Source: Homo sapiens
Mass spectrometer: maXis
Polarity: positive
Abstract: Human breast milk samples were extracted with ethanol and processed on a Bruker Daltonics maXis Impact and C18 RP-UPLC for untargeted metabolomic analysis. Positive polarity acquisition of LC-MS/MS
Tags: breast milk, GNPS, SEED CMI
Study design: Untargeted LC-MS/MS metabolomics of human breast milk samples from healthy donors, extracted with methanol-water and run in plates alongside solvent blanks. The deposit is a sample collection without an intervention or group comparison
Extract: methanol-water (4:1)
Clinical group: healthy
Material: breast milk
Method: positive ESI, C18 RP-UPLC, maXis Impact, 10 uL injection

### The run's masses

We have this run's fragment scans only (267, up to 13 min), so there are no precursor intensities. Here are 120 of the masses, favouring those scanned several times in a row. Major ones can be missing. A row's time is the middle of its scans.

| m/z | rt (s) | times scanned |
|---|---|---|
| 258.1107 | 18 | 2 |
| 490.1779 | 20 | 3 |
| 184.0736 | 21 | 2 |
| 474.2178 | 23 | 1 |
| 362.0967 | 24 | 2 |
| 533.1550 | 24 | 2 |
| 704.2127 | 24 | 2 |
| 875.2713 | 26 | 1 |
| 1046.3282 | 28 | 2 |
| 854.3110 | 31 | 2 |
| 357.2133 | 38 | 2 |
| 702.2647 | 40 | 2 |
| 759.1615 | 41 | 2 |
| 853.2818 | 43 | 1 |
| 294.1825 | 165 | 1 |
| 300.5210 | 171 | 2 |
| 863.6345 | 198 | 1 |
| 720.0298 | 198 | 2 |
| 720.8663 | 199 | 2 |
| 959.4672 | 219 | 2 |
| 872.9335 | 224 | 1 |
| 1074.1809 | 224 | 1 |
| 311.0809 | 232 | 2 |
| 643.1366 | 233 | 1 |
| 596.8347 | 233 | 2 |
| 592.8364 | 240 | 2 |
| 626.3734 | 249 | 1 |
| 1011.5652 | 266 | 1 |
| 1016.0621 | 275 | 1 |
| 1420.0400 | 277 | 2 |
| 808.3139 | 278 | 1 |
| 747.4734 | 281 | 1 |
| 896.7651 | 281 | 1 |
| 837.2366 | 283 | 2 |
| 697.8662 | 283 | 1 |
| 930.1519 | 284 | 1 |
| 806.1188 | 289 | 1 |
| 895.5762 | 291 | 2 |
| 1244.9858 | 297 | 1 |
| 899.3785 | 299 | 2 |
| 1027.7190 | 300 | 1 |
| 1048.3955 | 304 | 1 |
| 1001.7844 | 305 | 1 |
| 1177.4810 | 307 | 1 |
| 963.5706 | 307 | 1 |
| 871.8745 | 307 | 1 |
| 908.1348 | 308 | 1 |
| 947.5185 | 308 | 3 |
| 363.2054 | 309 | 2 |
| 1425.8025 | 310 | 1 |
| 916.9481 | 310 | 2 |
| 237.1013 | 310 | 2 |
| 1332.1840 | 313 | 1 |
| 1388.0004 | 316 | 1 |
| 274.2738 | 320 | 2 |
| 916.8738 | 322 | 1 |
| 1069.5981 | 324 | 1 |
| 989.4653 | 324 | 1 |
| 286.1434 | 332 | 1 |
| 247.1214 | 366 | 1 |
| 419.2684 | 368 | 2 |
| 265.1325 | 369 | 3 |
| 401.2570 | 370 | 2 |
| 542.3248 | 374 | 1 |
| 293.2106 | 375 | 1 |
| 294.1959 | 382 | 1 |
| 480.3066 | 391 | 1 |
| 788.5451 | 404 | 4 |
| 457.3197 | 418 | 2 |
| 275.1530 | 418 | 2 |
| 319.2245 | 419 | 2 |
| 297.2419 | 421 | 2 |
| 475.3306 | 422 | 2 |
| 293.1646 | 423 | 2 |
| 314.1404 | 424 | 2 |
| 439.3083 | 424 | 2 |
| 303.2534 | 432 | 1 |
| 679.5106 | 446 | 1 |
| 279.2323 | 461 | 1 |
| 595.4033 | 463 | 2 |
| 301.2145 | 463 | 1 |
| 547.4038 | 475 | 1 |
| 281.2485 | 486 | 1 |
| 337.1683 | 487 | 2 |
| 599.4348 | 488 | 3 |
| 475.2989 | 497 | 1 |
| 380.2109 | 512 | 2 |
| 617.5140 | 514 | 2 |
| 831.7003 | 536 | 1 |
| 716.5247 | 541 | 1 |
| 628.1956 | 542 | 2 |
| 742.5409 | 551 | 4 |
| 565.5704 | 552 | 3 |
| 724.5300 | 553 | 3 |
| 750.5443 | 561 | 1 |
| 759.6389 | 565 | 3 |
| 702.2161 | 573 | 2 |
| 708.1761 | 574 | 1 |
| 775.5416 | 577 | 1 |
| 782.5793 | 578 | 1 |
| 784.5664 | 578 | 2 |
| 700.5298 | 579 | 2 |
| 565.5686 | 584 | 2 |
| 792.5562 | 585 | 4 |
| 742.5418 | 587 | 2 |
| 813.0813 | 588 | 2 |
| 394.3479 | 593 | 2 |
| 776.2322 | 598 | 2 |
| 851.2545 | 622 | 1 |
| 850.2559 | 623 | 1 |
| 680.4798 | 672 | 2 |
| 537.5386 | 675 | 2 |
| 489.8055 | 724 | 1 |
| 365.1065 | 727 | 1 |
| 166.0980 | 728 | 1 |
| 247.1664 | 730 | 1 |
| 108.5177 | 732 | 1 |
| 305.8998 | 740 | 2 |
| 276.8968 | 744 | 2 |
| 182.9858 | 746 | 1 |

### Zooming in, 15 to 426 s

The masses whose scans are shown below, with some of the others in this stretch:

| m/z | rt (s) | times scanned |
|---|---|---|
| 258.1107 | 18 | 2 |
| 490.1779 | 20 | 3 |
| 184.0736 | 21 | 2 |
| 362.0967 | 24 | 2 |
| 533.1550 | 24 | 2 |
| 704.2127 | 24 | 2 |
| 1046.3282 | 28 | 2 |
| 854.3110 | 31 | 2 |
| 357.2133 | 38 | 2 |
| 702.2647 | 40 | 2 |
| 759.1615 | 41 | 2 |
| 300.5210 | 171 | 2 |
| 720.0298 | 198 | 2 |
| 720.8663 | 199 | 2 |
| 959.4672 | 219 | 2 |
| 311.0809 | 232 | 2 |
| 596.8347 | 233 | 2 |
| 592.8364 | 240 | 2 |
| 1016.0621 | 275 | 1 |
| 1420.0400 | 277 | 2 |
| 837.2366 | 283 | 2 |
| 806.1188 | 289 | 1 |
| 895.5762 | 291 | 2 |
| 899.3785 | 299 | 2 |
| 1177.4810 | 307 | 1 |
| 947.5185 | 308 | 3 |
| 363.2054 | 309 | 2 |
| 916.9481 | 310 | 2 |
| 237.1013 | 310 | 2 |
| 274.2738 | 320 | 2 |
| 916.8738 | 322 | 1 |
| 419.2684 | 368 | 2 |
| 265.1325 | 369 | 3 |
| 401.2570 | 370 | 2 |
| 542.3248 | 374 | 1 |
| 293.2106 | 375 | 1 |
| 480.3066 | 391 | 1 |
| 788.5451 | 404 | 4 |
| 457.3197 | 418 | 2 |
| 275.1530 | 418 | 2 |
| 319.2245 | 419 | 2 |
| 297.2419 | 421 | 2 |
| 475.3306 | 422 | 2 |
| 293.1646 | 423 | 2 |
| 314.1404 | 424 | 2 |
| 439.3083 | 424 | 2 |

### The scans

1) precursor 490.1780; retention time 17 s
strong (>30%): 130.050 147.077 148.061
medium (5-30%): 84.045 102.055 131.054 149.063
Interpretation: Reads as magnesium adduct ion (MgC17H30N4O11+). Confidence 0.56.

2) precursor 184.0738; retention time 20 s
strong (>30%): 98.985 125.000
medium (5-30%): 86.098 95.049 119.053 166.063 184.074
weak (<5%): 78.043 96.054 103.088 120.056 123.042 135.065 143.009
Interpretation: Composition C5H15NO4P+; not identified further. This scan alone may not settle the call. Confidence 0.94.
Peak assignments:
- 184.074 = precursor
- 166.063 = C5H13NO3P+ loss of H2O
- 125.000 = C2H6O4P+ loss of C3H9N
- 98.985 = H4O4P+ loss of C5H11N

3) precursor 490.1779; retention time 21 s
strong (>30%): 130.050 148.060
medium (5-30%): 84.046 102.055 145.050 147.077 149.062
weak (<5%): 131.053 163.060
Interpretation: Reads as magnesium adduct ion (MgC17H30N4O11+). Confidence 0.56.

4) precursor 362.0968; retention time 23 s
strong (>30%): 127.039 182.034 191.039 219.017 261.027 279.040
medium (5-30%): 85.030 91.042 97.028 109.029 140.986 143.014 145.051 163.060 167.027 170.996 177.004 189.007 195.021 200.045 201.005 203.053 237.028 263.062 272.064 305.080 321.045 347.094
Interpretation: Neutral losses: C6H10O5 to 200.045, C6H12O6 to 182.034. Formula: undetermined. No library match.

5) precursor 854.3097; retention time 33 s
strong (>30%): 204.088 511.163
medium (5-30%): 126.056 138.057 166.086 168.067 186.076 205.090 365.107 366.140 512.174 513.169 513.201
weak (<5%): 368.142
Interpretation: Composition C32H56NO25+; not identified further. Confidence 0.92. Likely class: Organooxygen compounds. This scan alone may not settle the call.
Peak assignments:
- 512.174 = C20H32O15+•
- 366.140 = C14H24NO10+
- 365.107 = C14H21O11+
- 204.088 = C8H14NO5+
- 186.076 = C8H12NO4+
- 168.067 = C8H10NO3+
- 126.056 = C6H8NO2+

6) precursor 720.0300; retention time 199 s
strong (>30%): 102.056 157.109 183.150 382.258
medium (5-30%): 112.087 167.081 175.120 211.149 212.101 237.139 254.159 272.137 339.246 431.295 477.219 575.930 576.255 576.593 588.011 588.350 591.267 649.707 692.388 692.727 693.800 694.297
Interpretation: Fragments with one fitting formula: 157.109 C6H13N4O+, 112.087 C5H10N3+, 102.056 C4H8NO2+. Formula: undetermined. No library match.

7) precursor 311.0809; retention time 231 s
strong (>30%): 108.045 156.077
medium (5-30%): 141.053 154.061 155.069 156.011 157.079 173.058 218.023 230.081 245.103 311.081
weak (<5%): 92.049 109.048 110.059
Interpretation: [M+H]+ of C12H14N4O4S, probably Sulfadimethoxine, COc1cc(NS(=O)(=O)c2ccc(N)cc2)nc(OC)n1. Confidence 0.78. Likely class: Benzene and substituted derivatives.
Ranked candidates for C12H14N4O4S [M+H]+:
- 0.78 Sulfadimethoxine, COc1cc(NS(=O)(=O)c2ccc(N)cc2)nc(OC)n1
- 0.09 sulphamoprine, COc1cc(OC)nc(NS(=O)(=O)c2ccc(N)cc2)n1
- 0.05 Sulfadoxine, COc1ncnc(NS(=O)(=O)c2ccc(N)cc2)c1OC
- 0.08 not listed
Peak assignments:
- 311.081 = precursor
- 245.103 = C12H13N4O2+ loss of H2O2S
- 218.023 = C6H8N3O4S+ (piece *S(=O)(=O)Nc1cc(OC)nc(OC)n1)
- 173.058 = C9H7N3O+•
- 156.077 = C6H10N3O2+ (piece *Nc1cc(OC)nc(OC)n1)
- 156.011 = C6H6NO2S+ (piece *S(=O)(=O)c1ccc(N)cc1)
- 154.061 = C6H8N3O2+ (piece *Nc1cc(OC)nc(OC)n1)
- 108.045 = C6H6NO+
- 92.049 = C6H6N+ (piece *c1ccc(N)cc1)

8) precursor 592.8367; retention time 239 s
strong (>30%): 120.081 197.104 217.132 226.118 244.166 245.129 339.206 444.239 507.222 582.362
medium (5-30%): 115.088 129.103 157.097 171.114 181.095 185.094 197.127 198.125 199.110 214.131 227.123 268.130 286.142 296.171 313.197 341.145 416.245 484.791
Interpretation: Fragments with one fitting formula: 129.103 C6H13N2O+, 120.081 C8H10N+, 115.088 C5H11N2O+. Commonly read as 120.081 (phenylalanine immonium), though other structures fit. Formula: undetermined. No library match.

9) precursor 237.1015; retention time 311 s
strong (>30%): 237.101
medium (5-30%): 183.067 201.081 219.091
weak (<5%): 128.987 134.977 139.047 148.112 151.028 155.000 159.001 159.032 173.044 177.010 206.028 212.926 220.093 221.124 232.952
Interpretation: Neutral losses: H2O to 219.091, 2 H2O to 201.081. Formula: undetermined. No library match.

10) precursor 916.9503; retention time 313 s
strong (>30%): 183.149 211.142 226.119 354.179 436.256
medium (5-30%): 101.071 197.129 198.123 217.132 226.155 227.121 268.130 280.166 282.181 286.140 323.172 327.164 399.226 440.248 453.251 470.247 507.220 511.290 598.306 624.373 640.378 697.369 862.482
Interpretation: Fragments with one fitting formula: 101.071 C4H9N2O+. Formula: undetermined. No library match.

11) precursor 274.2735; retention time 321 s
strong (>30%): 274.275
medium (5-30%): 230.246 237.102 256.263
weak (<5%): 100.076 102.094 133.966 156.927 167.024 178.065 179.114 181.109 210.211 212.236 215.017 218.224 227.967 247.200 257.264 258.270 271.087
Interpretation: Ion formula probably C16H36NO2+.

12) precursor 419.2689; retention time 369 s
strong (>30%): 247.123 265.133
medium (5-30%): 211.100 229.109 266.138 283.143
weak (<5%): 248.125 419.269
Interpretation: Tentative formulas, best first: C27H35N2O2+, score 0.80; C19H39N4O4S+, score 0.11. If right, neutral C27H34N2O2, [M+H]+. Assuming C27H35N2O2+: fragments: 283.143 C17H19N2O2+, 265.133 C17H17N2O+, 247.123 C17H15N2+. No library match.

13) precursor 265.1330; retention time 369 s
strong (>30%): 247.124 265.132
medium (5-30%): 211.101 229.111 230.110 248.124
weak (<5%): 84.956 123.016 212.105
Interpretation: Neutral losses: H2O to 247.124, 2 H2O to 229.111. Formula: undetermined. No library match.

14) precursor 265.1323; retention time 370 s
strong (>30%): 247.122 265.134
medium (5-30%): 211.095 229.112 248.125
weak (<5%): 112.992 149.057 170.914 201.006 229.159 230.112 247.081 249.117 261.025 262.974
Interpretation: Neutral losses: H2O to 247.122, 2 H2O to 229.112. Formula: undetermined. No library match.

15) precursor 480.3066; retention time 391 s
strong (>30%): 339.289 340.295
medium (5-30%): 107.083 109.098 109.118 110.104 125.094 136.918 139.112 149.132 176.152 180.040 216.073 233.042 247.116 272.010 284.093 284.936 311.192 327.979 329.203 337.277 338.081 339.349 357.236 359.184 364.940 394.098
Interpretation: lysophosphatidylethanolamine; LPE 18:1; C23H46NO7P; [M+H]+. Double-bond position and branching are not determined.
Peak assignments:
- 339.289 = C21H39O3+ loss of C2H8NO4P
- 139.112 = C9H15O+

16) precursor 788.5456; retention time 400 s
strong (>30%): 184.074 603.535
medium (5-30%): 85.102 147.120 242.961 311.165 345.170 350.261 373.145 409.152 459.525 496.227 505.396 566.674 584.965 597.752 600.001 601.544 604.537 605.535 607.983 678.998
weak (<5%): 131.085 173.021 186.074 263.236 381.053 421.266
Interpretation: Level 3: PS 36:2 | C42H78NO10P | [M+H]+.
Peak assignments:
- 605.535 = C35H73O7+ loss of C7H6NO3P
- 603.535 = C39H71O4+ loss of C3H8NO6P
- 345.170 = C20H25O5+
- 311.165 = C20H23O3+
- 173.021 = C3H10O6P+
- 85.102 = C6H13+

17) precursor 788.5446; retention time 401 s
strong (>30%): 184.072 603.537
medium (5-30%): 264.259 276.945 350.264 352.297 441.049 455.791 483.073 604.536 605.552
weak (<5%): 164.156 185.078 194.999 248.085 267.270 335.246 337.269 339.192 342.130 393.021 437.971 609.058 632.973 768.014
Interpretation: Fragments are those of a phosphatidylserine. Mass fits PS 36:2, C42H78NO10P, as [M+H]+. Only the total of carbons and double bonds is known.
Peak assignments:
- 605.552 = C39H73O4+ loss of C3H6NO6P
- 603.537 = C39H71O4+ loss of C3H8NO6P
- 352.297 = C18H43NO3P+

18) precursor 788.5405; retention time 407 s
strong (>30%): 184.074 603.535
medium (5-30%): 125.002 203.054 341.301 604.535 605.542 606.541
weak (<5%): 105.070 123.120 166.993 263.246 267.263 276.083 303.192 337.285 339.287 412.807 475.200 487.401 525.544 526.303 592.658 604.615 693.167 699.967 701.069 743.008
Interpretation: Level 3: PS 36:2 | C42H78NO10P | [M+H]+.
Peak assignments:
- 603.535 = C39H71O4+ loss of C3H8NO6P
- 105.070 = C8H9+

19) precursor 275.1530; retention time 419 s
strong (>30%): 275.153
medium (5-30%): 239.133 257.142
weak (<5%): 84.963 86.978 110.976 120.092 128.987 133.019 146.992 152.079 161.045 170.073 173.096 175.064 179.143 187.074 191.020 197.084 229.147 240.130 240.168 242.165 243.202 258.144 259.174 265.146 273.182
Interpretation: Neutral losses: 2 H2O to 239.133. Tentative formulas, best first: C13H24ClN2O2+, score 0.08. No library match.

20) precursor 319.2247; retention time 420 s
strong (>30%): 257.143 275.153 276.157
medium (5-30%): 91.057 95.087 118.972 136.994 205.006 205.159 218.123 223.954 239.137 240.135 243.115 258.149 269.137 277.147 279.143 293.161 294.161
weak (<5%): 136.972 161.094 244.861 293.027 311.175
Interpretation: Composition C18H32NaO3+; not identified further. Another ion of the same compound would help confirm this. Some main peaks are unassigned, so the spectrum may be mixed.

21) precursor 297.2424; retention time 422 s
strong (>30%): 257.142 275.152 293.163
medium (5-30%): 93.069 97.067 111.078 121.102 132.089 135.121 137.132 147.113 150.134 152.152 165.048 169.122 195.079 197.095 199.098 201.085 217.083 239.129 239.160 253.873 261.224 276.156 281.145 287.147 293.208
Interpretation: Ion formula probably C18H33O3+. This scan alone may not settle the call. Some main peaks are unassigned, so the spectrum may be mixed.

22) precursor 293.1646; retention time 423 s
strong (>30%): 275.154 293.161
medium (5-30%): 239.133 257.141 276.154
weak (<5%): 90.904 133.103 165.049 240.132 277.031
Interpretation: Neutral losses: H2O to 275.154. Tentative formulas, best first: C19H21N2O+, score 0.91. If right, neutral C19H20N2O, [M+H]+. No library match.

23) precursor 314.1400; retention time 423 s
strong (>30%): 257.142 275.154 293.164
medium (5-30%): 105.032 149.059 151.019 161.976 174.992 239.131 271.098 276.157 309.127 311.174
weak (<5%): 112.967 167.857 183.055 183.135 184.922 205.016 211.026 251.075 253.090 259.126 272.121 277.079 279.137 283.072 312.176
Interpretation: Ion formula probably C18H20NO4+. This scan alone may not settle the call. Some main peaks are unassigned, so the spectrum may be mixed.

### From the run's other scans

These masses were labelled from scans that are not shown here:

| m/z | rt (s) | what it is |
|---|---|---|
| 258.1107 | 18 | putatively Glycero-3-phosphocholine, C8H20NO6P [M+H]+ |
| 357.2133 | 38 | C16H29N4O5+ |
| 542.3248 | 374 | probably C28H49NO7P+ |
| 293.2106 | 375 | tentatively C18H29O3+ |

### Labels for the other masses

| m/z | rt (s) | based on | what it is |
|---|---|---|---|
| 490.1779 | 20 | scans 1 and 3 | probably a magnesium adduct ion |
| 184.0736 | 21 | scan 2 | probably C5H15NO4P+ |
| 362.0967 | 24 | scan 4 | not assigned |
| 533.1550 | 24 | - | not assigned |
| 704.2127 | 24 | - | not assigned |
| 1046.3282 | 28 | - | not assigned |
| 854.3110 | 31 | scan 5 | probably C32H56NO25+ |
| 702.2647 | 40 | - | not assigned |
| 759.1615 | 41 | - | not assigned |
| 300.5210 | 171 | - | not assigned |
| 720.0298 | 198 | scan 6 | not assigned |
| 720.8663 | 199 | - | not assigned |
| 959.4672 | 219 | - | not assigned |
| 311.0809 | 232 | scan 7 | likely Sulfadimethoxine, C12H14N4O4S [M+H]+, often an added standard |
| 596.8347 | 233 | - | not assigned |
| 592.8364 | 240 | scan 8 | not assigned |
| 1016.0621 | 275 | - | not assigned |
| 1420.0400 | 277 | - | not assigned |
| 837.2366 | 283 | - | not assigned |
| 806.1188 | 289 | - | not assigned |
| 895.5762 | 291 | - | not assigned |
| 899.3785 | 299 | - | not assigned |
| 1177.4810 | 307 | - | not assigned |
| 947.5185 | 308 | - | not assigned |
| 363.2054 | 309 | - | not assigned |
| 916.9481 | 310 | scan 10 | not assigned |
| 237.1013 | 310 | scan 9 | not assigned |
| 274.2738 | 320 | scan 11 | tentatively C16H36NO2+ |
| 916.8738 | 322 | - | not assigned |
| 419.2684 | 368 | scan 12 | not assigned |
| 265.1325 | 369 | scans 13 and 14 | not assigned |
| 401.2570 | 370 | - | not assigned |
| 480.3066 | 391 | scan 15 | LPE 18:1, C23H46NO7P [M+H]+ |
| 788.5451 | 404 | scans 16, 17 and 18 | PS 36:2, C42H78NO10P [M+H]+ |
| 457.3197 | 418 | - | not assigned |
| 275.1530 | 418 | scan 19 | not assigned |
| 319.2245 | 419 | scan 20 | probably C18H32NaO3+ (the spectrum may be mixed) |
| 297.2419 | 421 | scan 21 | tentatively C18H33O3+ (the spectrum may be mixed) |
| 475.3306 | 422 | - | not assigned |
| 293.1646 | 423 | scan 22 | not assigned |
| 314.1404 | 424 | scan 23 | tentatively C18H20NO4+ (the spectrum may be mixed) |
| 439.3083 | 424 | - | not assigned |